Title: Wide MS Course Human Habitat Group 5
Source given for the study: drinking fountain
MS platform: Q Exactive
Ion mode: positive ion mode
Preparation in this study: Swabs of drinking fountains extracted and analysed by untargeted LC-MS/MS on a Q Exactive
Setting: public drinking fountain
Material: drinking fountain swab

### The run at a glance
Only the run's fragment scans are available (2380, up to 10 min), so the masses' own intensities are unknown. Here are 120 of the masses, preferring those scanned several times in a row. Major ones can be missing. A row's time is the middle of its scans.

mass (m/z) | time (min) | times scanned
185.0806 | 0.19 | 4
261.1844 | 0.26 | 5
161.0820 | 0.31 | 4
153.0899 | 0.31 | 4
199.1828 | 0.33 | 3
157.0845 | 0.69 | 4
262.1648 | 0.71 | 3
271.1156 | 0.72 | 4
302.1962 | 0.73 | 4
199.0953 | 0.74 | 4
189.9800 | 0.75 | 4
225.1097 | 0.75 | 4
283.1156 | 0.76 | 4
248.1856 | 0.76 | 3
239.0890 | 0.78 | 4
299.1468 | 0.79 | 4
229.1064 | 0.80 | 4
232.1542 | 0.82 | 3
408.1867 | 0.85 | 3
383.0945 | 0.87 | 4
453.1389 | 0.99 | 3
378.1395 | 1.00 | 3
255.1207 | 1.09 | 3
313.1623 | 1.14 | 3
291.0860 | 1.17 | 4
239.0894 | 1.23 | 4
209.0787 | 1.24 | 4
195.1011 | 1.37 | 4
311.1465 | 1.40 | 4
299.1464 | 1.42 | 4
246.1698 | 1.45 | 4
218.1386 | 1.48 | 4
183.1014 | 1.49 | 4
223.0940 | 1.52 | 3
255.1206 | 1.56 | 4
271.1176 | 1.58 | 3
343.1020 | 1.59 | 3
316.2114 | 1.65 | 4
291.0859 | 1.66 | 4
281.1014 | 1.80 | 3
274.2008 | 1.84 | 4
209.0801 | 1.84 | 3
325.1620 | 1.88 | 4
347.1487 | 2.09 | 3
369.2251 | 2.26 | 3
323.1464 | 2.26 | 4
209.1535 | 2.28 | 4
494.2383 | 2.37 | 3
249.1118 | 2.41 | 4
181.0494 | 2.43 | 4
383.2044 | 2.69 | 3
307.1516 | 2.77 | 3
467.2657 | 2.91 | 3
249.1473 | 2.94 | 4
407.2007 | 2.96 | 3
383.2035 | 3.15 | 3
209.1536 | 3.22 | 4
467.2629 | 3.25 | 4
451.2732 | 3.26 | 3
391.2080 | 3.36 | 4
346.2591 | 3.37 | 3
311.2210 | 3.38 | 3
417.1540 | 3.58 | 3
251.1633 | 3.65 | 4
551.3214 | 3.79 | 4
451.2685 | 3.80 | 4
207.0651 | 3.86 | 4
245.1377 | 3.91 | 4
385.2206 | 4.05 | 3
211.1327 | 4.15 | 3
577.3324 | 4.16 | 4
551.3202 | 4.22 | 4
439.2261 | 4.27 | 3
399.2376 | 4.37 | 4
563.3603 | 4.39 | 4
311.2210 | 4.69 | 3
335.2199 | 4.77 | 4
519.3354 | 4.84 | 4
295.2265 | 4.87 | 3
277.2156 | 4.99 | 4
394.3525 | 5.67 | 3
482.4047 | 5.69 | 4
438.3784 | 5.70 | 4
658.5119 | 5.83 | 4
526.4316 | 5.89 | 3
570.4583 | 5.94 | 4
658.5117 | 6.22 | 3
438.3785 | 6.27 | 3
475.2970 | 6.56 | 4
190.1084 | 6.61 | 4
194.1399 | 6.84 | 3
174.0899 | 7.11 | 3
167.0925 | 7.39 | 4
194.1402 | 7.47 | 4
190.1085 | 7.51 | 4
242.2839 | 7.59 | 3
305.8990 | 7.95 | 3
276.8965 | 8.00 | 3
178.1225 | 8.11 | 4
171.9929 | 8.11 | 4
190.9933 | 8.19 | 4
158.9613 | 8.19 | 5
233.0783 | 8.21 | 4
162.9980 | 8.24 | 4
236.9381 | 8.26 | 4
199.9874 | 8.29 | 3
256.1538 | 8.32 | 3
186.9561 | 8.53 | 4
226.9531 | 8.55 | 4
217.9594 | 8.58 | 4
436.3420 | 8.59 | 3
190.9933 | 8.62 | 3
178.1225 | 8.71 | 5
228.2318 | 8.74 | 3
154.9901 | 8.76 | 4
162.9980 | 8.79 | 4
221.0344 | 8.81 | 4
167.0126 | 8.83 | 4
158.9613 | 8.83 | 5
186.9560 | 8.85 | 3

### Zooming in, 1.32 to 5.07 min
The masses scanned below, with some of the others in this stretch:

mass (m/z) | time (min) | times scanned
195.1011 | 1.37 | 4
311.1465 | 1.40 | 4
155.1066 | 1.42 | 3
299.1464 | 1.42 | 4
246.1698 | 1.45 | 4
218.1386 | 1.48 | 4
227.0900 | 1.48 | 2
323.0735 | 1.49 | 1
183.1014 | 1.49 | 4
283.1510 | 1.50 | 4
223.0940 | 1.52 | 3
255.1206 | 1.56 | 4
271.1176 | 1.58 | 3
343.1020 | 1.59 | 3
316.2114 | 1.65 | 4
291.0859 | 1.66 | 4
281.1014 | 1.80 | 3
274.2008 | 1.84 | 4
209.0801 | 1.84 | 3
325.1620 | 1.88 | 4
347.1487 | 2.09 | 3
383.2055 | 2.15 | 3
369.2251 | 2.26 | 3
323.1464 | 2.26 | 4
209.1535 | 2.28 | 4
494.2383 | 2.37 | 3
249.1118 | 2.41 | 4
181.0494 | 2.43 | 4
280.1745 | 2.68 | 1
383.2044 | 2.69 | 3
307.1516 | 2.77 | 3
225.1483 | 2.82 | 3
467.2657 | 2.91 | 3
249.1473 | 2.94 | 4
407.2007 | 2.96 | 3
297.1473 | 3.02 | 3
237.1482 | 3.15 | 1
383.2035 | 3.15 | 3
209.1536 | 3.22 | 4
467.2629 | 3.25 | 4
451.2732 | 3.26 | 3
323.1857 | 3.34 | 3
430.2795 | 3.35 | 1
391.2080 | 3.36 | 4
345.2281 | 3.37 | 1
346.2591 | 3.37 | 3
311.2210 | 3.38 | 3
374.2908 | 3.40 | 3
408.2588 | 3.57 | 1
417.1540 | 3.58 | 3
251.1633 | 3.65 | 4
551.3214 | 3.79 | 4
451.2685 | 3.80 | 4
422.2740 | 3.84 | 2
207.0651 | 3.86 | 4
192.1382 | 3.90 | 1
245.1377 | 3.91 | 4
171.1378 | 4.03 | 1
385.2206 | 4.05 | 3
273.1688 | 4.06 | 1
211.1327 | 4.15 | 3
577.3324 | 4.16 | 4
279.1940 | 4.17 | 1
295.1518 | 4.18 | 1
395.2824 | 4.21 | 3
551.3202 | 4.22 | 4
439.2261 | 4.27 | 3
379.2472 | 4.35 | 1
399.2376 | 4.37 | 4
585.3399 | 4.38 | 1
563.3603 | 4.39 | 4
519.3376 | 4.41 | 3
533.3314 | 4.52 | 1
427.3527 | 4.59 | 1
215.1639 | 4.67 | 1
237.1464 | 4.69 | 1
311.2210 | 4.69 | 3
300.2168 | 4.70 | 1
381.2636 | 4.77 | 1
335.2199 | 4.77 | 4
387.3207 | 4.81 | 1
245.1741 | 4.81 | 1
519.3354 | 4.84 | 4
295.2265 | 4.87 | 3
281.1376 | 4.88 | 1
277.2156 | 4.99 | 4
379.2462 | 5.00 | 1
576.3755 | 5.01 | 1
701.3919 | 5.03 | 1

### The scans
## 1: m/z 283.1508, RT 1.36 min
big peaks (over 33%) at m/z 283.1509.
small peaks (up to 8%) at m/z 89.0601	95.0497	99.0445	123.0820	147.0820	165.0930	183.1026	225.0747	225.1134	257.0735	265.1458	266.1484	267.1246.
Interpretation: Assigned ions: 99.0445 C5H7O2+, 95.0497 C6H7O+, 89.0601 C4H9O2+. Ion C13H24NaO5+, likely [M+Na]+ of C13H24O5; structure open.

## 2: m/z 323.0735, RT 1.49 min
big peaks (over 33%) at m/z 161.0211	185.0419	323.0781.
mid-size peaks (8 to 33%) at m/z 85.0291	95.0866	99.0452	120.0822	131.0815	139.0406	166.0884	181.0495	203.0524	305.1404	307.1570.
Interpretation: Neutral losses: C6H10O5 to 161.0211. Small ions: 131.0815 C5H11N2O2+, 85.0291 C4H5O2+. Formula: undetermined. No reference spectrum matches.

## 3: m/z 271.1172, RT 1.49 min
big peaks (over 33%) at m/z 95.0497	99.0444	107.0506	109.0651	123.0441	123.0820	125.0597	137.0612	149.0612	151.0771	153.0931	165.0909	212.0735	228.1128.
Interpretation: Neutral losses: HNCO to 228.1128, C6H10O4 to 125.0597, C6H10O5 to 109.0651. Small ions: 125.0597 C7H9O2+, 123.0441 C7H7O2+, 109.0651 C7H9O+, 99.0444 C5H7O2+, 95.0497 C6H7O+. Formula: undetermined. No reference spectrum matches.

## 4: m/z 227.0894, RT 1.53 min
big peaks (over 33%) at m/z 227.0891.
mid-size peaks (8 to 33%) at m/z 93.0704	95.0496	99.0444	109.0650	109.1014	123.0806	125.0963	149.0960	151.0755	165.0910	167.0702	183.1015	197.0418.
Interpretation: Tentative composition C9H16NaO5+. This ion alone may not settle the call. Estimated probability 0.54.

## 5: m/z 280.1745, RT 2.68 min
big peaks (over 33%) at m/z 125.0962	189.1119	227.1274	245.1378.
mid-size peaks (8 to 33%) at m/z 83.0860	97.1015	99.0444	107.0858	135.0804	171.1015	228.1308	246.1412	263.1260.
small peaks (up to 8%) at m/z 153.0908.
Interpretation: Peaks explained: 245.1378 C12H21O5+, 227.1274 C12H19O4+. Ion C12H26NO6+, likely [M+NH4]+ of C12H22O6; structure open. Estimated probability 0.97.

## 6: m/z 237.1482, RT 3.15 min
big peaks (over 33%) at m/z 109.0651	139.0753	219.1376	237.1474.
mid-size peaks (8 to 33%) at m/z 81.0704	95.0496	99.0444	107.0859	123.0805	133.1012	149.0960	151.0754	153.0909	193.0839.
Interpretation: Fragment formulas: 219.1376 C14H19O2+, 151.0754 C9H11O2+, 139.0753 C8H11O2+, 109.0651 C7H9O+, 99.0444 C5H7O2+, 95.0496 C6H7O+. Ion formula C14H21O3+; adduct and structure open. Estimated probability 1.00.

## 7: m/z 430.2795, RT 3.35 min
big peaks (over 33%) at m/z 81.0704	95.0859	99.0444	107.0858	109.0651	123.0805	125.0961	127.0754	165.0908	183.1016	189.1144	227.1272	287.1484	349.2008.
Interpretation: Assigned product ions: 349.2008 C20H29O5+, 227.1272 C12H19O4+, 183.1016 C10H15O3+, 165.0908 C10H13O2+, 109.0651 C7H9O+, 99.0444 C5H7O2+. Ion formula C22H40NO7+; adduct and structure open. Estimated probability 0.98.

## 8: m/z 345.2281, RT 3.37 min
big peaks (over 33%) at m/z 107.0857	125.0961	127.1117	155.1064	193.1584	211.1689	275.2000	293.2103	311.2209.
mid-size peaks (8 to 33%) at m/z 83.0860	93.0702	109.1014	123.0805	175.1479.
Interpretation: Tentative composition C18H33O6+. This ion alone may not settle the call. Estimated probability 0.73.

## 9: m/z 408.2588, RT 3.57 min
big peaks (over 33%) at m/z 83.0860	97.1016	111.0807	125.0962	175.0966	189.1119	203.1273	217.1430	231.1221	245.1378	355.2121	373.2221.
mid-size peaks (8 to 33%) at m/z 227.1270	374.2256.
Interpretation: Ion formula C19H38NO8+; adduct and structure open. Estimated probability 0.99.

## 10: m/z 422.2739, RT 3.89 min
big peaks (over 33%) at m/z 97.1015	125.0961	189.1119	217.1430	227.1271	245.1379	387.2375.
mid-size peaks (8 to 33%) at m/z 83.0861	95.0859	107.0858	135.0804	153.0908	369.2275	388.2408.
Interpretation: Assigned ions: 387.2375 C20H35O7+, 189.1119 C9H17O4+, 97.1015 C7H13+. Ion C20H40NO8+, likely [M+NH4]+ of C20H36O8; structure open. Estimated probability 0.98.

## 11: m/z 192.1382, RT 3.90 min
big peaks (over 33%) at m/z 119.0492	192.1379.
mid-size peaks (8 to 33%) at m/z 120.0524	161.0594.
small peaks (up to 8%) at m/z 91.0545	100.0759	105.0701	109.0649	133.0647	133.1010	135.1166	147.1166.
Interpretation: The precursor loses C4H11N (diethylamine) to 119.0492. Putatively DEET (C12H17NO, [M+H]+): CCN(CC)C(=O)c1cccc(C)c1. Belongs to Benzene and substituted derivatives.

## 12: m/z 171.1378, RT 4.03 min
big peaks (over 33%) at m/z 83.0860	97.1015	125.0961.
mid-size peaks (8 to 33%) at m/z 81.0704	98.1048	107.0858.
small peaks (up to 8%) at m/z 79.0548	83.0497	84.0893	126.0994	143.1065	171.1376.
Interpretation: Assigned ions: 107.0858 C8H11+, 97.1015 C7H13+, 83.0860 C6H11+, 81.0704 C6H9+, 79.0548 C6H7+. Ion formula C10H19O2+; adduct and structure open. Estimated probability 1.00. Likely class: Fatty Acyls. Possibly formed in the source.

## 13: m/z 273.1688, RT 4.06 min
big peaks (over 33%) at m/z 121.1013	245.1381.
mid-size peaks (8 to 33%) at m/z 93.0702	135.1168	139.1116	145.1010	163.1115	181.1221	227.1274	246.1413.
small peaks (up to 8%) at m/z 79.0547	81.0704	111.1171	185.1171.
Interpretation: Peaks explained: 245.1381 C12H21O5+, 163.1115 C11H15O+. Ion C14H25O5+, likely [M+H]+ of C14H24O5; structure open. Estimated probability 0.97.

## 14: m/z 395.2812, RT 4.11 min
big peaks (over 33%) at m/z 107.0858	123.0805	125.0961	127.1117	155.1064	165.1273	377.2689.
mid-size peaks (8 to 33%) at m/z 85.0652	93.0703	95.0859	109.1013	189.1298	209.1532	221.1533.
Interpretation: Fragments: 377.2689 C23H37O4+, 155.1064 C9H15O2+, 127.1117 C8H15O+, 107.0858 C8H11+. Ion formula C23H39O5+; adduct and structure open. Estimated probability 0.98.

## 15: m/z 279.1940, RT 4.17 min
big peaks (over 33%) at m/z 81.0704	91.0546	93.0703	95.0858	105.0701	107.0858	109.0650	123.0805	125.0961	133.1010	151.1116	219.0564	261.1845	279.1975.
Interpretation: Peaks explained: 109.0650 C7H9O+, 105.0701 C8H9+, 95.0858 C7H11+, 81.0704 C6H9+. Ion C17H27O3+, likely [M+H]+ of C17H26O3; structure open. Estimated probability 0.81.

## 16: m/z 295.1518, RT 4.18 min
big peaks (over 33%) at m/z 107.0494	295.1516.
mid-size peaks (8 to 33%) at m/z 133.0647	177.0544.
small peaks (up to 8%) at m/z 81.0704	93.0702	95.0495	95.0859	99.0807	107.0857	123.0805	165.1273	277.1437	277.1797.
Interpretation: Ion formula C14H24NaO5+; adduct and structure open. This ion alone may not settle the call. Estimated probability 0.95.

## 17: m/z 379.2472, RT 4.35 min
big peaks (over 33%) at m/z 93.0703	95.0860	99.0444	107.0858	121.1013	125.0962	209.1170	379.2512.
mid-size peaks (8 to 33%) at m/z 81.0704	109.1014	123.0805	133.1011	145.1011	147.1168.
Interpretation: Assigned ions: 209.1170 C12H17O3+, 107.0858 C8H11+, 95.0860 C7H11+. Ion formula C22H35O5+; adduct and structure open. Estimated probability 1.00.

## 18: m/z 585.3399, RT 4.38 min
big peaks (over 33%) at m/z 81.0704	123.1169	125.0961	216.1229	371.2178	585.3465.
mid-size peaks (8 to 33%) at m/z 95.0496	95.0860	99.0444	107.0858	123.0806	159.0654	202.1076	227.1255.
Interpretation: Small ions: 123.1169 C9H15+, 107.0858 C8H11+, 99.0444 C5H7O2+, 95.0860 C7H11+, 81.0704 C6H9+. Formula: undetermined. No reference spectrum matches.

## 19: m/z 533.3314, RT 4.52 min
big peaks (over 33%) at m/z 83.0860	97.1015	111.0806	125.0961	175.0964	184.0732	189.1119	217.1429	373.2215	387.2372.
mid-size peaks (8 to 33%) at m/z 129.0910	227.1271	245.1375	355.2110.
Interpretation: Assigned product ions: 373.2215 C19H33O7+, 189.1119 C9H17O4+, 97.1015 C7H13+, 83.0860 C6H11+. Formula C27H48O10 ([M+H]+), rings plus double bonds: 4. No structure assigned.

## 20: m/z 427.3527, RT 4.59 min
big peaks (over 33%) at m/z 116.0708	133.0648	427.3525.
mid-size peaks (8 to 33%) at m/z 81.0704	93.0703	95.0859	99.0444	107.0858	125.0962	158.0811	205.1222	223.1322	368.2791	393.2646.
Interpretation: Neutral losses: C3H9N to 368.2791. Fragment formulas: 368.2791 C21H38NO4+, 133.0648 C9H9O+, 116.0708 C5H10NO2+. Tentative composition C24H47N2O4+. Estimated probability 0.79.

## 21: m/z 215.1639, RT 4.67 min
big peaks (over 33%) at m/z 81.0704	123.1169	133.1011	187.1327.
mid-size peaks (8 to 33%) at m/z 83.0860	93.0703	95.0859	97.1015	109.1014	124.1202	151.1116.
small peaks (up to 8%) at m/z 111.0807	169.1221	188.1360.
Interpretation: Neutral losses: C2H4 to 187.1327. Fragment formulas: 187.1327 C10H19O3+, 123.1169 C9H15+, 83.0860 C6H11+, 81.0704 C6H9+. [M+H]+ of C12H22O3; a weak lead is ethyl 9-oxodecanoate, CCOC(=O)CCCCCCCC(C)=O or something close to it. Estimated probability 0.51. Likely class: Fatty Acyls.
Candidates for C12H22O3 [M+H]+, with the chance of each: ethyl 9-oxodecanoate, CCOC(=O)CCCCCCCC(C)=O (43%); not listed (57%)

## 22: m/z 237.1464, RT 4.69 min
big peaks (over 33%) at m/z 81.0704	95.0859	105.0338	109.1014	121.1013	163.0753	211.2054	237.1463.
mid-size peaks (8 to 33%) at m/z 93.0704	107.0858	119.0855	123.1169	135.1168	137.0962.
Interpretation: Appears at about the same time as scan 21, and the two masses fit one molecule, C12H22O3, as [M+H]+ there and [M+Na]+ here. The ion is then C12H22NaO3+.

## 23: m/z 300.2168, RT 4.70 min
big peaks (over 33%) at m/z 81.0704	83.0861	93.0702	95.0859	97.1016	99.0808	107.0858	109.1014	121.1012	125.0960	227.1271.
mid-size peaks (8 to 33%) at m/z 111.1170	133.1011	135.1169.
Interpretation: Peaks explained: 227.1271 C12H19O4+, 109.1014 C8H13+, 97.1016 C7H13+, 95.0859 C7H11+, 83.0861 C6H11+, 81.0704 C6H9+. Tentative composition C16H30NO4+. Estimated probability 0.77.

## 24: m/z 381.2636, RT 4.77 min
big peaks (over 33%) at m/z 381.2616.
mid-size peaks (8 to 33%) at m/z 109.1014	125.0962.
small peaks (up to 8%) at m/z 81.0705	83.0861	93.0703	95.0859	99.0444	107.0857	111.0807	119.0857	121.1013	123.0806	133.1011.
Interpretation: Fragment formulas: 109.1014 C8H13+, 95.0859 C7H11+. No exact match. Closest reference: Sterebin A, CC(=O)C=CC1C(C)(O)C(O)C(O)C2C(C)(C)CCCC21C ([M+H]+ 311.2217), shifted by +70.0419 (+C4H6O). So [M+H]+ of C22H36O5. The scaffold is a hypothesis.

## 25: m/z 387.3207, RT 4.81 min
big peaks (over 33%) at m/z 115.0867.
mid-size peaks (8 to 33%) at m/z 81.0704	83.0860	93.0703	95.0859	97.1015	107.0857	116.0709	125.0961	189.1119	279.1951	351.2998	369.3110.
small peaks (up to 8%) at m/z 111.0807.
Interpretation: Assigned product ions: 115.0867 C5H11N2O+, 97.1015 C7H13+. Ion C21H43N2O4+, likely [M+H]+ of C21H42N2O4; structure open. Estimated probability 0.99.

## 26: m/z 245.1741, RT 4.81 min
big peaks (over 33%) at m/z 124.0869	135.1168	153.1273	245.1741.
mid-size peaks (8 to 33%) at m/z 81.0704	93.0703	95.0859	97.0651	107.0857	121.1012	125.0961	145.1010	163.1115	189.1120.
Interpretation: Fragment formulas: 163.1115 C11H15O+, 153.1273 C10H17O+, 135.1168 C10H15+. Ion C13H25O4+, likely [M+H]+ of C13H24O4; structure open. Estimated probability 0.98.

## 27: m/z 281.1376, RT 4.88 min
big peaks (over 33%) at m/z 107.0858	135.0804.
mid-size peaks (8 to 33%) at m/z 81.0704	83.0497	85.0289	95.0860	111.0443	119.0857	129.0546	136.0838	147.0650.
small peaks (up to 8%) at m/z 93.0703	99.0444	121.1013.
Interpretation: Assigned ions: 119.0857 C9H11+, 107.0858 C8H11+, 95.0860 C7H11+, 85.0289 C4H5O2+, 83.0497 C5H7O+, 81.0704 C6H9+. Ion formula C15H21O5+; adduct and structure open. Estimated probability 0.99.
Candidates for C15H22O6 [M+H-H2O]+, with the chance of each: Cc1ccc(C2OC(CO)C(O)C(C(O)CO)O2)cc1C (9%); Cc1ccc(C2OCC(O)C(C(O)C(O)CO)O2)c(C)c1 (5%); not listed (86%)

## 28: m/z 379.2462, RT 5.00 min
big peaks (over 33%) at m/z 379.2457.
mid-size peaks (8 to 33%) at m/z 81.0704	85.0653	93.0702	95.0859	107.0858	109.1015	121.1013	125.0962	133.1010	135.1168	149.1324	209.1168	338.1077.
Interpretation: Fragments: 209.1168 C12H17O3+, 149.1324 C11H17+, 109.1015 C8H13+, 107.0858 C8H11+, 95.0859 C7H11+, 93.0702 C7H9+. Ion C22H35O5+, likely [M+H]+ of C22H34O5; structure open. Estimated probability 0.82.

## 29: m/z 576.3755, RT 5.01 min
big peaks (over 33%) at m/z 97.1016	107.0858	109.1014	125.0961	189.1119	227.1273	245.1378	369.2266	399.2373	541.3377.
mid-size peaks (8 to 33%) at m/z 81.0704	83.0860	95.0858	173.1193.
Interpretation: Fragment formulas: 227.1273 C12H19O4+, 189.1119 C9H17O4+. Ion formula C29H54NO10+; adduct and structure open. Estimated probability 0.96.

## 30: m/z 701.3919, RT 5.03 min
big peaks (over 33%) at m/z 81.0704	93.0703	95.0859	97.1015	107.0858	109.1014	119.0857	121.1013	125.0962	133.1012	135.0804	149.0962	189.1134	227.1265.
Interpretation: Small ions: 109.1014 C8H13+, 107.0858 C8H11+, 97.1015 C7H13+, 95.0859 C7H11+, 93.0703 C7H9+. Formula: undetermined. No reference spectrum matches.

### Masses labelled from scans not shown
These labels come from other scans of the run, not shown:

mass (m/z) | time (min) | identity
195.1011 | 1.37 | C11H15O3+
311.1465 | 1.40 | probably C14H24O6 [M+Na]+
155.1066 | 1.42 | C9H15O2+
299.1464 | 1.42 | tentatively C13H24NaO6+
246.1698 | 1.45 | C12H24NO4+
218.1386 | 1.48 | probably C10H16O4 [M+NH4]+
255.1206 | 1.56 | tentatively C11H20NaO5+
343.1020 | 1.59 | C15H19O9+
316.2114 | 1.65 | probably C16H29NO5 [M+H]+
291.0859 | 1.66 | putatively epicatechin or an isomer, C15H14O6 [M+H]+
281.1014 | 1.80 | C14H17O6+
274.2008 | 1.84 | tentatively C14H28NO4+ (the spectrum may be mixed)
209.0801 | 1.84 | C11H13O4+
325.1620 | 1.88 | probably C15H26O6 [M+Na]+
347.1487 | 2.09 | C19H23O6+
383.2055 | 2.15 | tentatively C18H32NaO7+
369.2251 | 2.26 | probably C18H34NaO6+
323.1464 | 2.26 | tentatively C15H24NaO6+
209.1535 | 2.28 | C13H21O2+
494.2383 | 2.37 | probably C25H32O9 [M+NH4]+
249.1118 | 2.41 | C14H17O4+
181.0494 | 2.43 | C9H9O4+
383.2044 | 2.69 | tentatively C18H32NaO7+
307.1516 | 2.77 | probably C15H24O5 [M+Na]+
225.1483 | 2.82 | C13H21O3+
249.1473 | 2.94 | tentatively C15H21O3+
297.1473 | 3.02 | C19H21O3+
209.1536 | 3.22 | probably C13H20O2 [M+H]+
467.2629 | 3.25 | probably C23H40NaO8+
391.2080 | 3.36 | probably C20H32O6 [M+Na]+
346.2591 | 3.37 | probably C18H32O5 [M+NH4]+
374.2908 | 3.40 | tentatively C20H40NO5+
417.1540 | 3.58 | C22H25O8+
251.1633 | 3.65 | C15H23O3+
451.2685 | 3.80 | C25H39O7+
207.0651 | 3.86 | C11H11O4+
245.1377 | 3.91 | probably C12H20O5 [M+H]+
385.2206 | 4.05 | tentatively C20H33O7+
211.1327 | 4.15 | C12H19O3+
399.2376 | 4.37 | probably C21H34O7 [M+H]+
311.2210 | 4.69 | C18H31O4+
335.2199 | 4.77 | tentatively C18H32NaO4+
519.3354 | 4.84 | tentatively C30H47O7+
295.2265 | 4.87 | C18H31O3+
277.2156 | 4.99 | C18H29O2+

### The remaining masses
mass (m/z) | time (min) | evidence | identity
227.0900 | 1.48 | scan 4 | tentatively C9H16NaO5+
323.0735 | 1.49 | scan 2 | not assigned
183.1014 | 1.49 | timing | probably [M+H-H2O]+ of the molecule that gives 218.1386 (C10H16O4)
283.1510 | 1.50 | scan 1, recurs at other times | probably C13H24O5 [M+Na]+ (perhaps background, or a peak's tail)
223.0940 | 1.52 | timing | probably [M+Na]+ of the molecule that gives 218.1386 (C10H16O4)
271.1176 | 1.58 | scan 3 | not assigned
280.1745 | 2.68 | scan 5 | probably C12H22O6 [M+NH4]+
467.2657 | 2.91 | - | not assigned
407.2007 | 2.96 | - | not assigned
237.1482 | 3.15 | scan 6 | C14H21O3+
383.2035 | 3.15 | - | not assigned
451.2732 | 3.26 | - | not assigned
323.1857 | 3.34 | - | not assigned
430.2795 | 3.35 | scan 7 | C22H40NO7+
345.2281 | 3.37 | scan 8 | tentatively C18H33O6+
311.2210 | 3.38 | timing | probably [M+H-H2O]+ of the molecule that gives 346.2591 (C18H32O5)
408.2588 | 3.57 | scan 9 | C19H38NO8+
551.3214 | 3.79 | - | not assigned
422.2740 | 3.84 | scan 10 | probably C20H36O8 [M+NH4]+
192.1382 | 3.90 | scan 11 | putatively DEET, C12H17NO [M+H]+
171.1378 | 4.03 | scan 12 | C10H19O2+
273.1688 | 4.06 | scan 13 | probably C14H24O5 [M+H]+
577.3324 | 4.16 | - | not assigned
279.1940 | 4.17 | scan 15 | probably C17H26O3 [M+H]+
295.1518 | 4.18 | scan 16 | probably C14H24NaO5+
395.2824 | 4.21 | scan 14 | C23H39O5+
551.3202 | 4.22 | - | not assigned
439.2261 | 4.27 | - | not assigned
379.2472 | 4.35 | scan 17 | C22H35O5+
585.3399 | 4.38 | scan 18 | not assigned
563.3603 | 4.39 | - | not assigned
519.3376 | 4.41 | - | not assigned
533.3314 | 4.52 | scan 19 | probably C27H48O10 [M+H]+
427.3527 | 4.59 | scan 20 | tentatively C24H47N2O4+
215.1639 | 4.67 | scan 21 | tentatively ethyl 9-oxodecanoate or an isomer, C12H22O3 [M+H]+
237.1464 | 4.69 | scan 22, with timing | probably [M+Na]+ of the molecule that gives 215.1639 (tentatively ethyl 9-oxodecanoate or an isomer)
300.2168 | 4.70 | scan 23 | tentatively C16H30NO4+
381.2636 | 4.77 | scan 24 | probably C22H36O5 [M+H]+
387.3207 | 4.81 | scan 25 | probably C21H42N2O4 [M+H]+
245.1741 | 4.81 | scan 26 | probably C13H24O4 [M+H]+
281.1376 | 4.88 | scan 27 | C15H21O5+
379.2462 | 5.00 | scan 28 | probably C22H34O5 [M+H]+
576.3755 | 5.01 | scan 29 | C29H54NO10+
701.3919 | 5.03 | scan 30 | not assigned

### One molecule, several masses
- At 1.48 min, 3 masses probably come from one molecule, C10H16O4: 218.1386 [M+NH4]+, 223.0940 [M+Na]+ and 183.1014 [M+H-H2O]+.
- At 3.37 min, 2 masses probably come from one molecule, C18H32O5: 346.2591 [M+NH4]+ and 311.2210 [M+H-H2O]+.
- At 4.67 min, 2 masses probably come from one molecule, tentatively ethyl 9-oxodecanoate or an isomer (C12H22O3): 215.1639 [M+H]+ and 237.1464 [M+Na]+.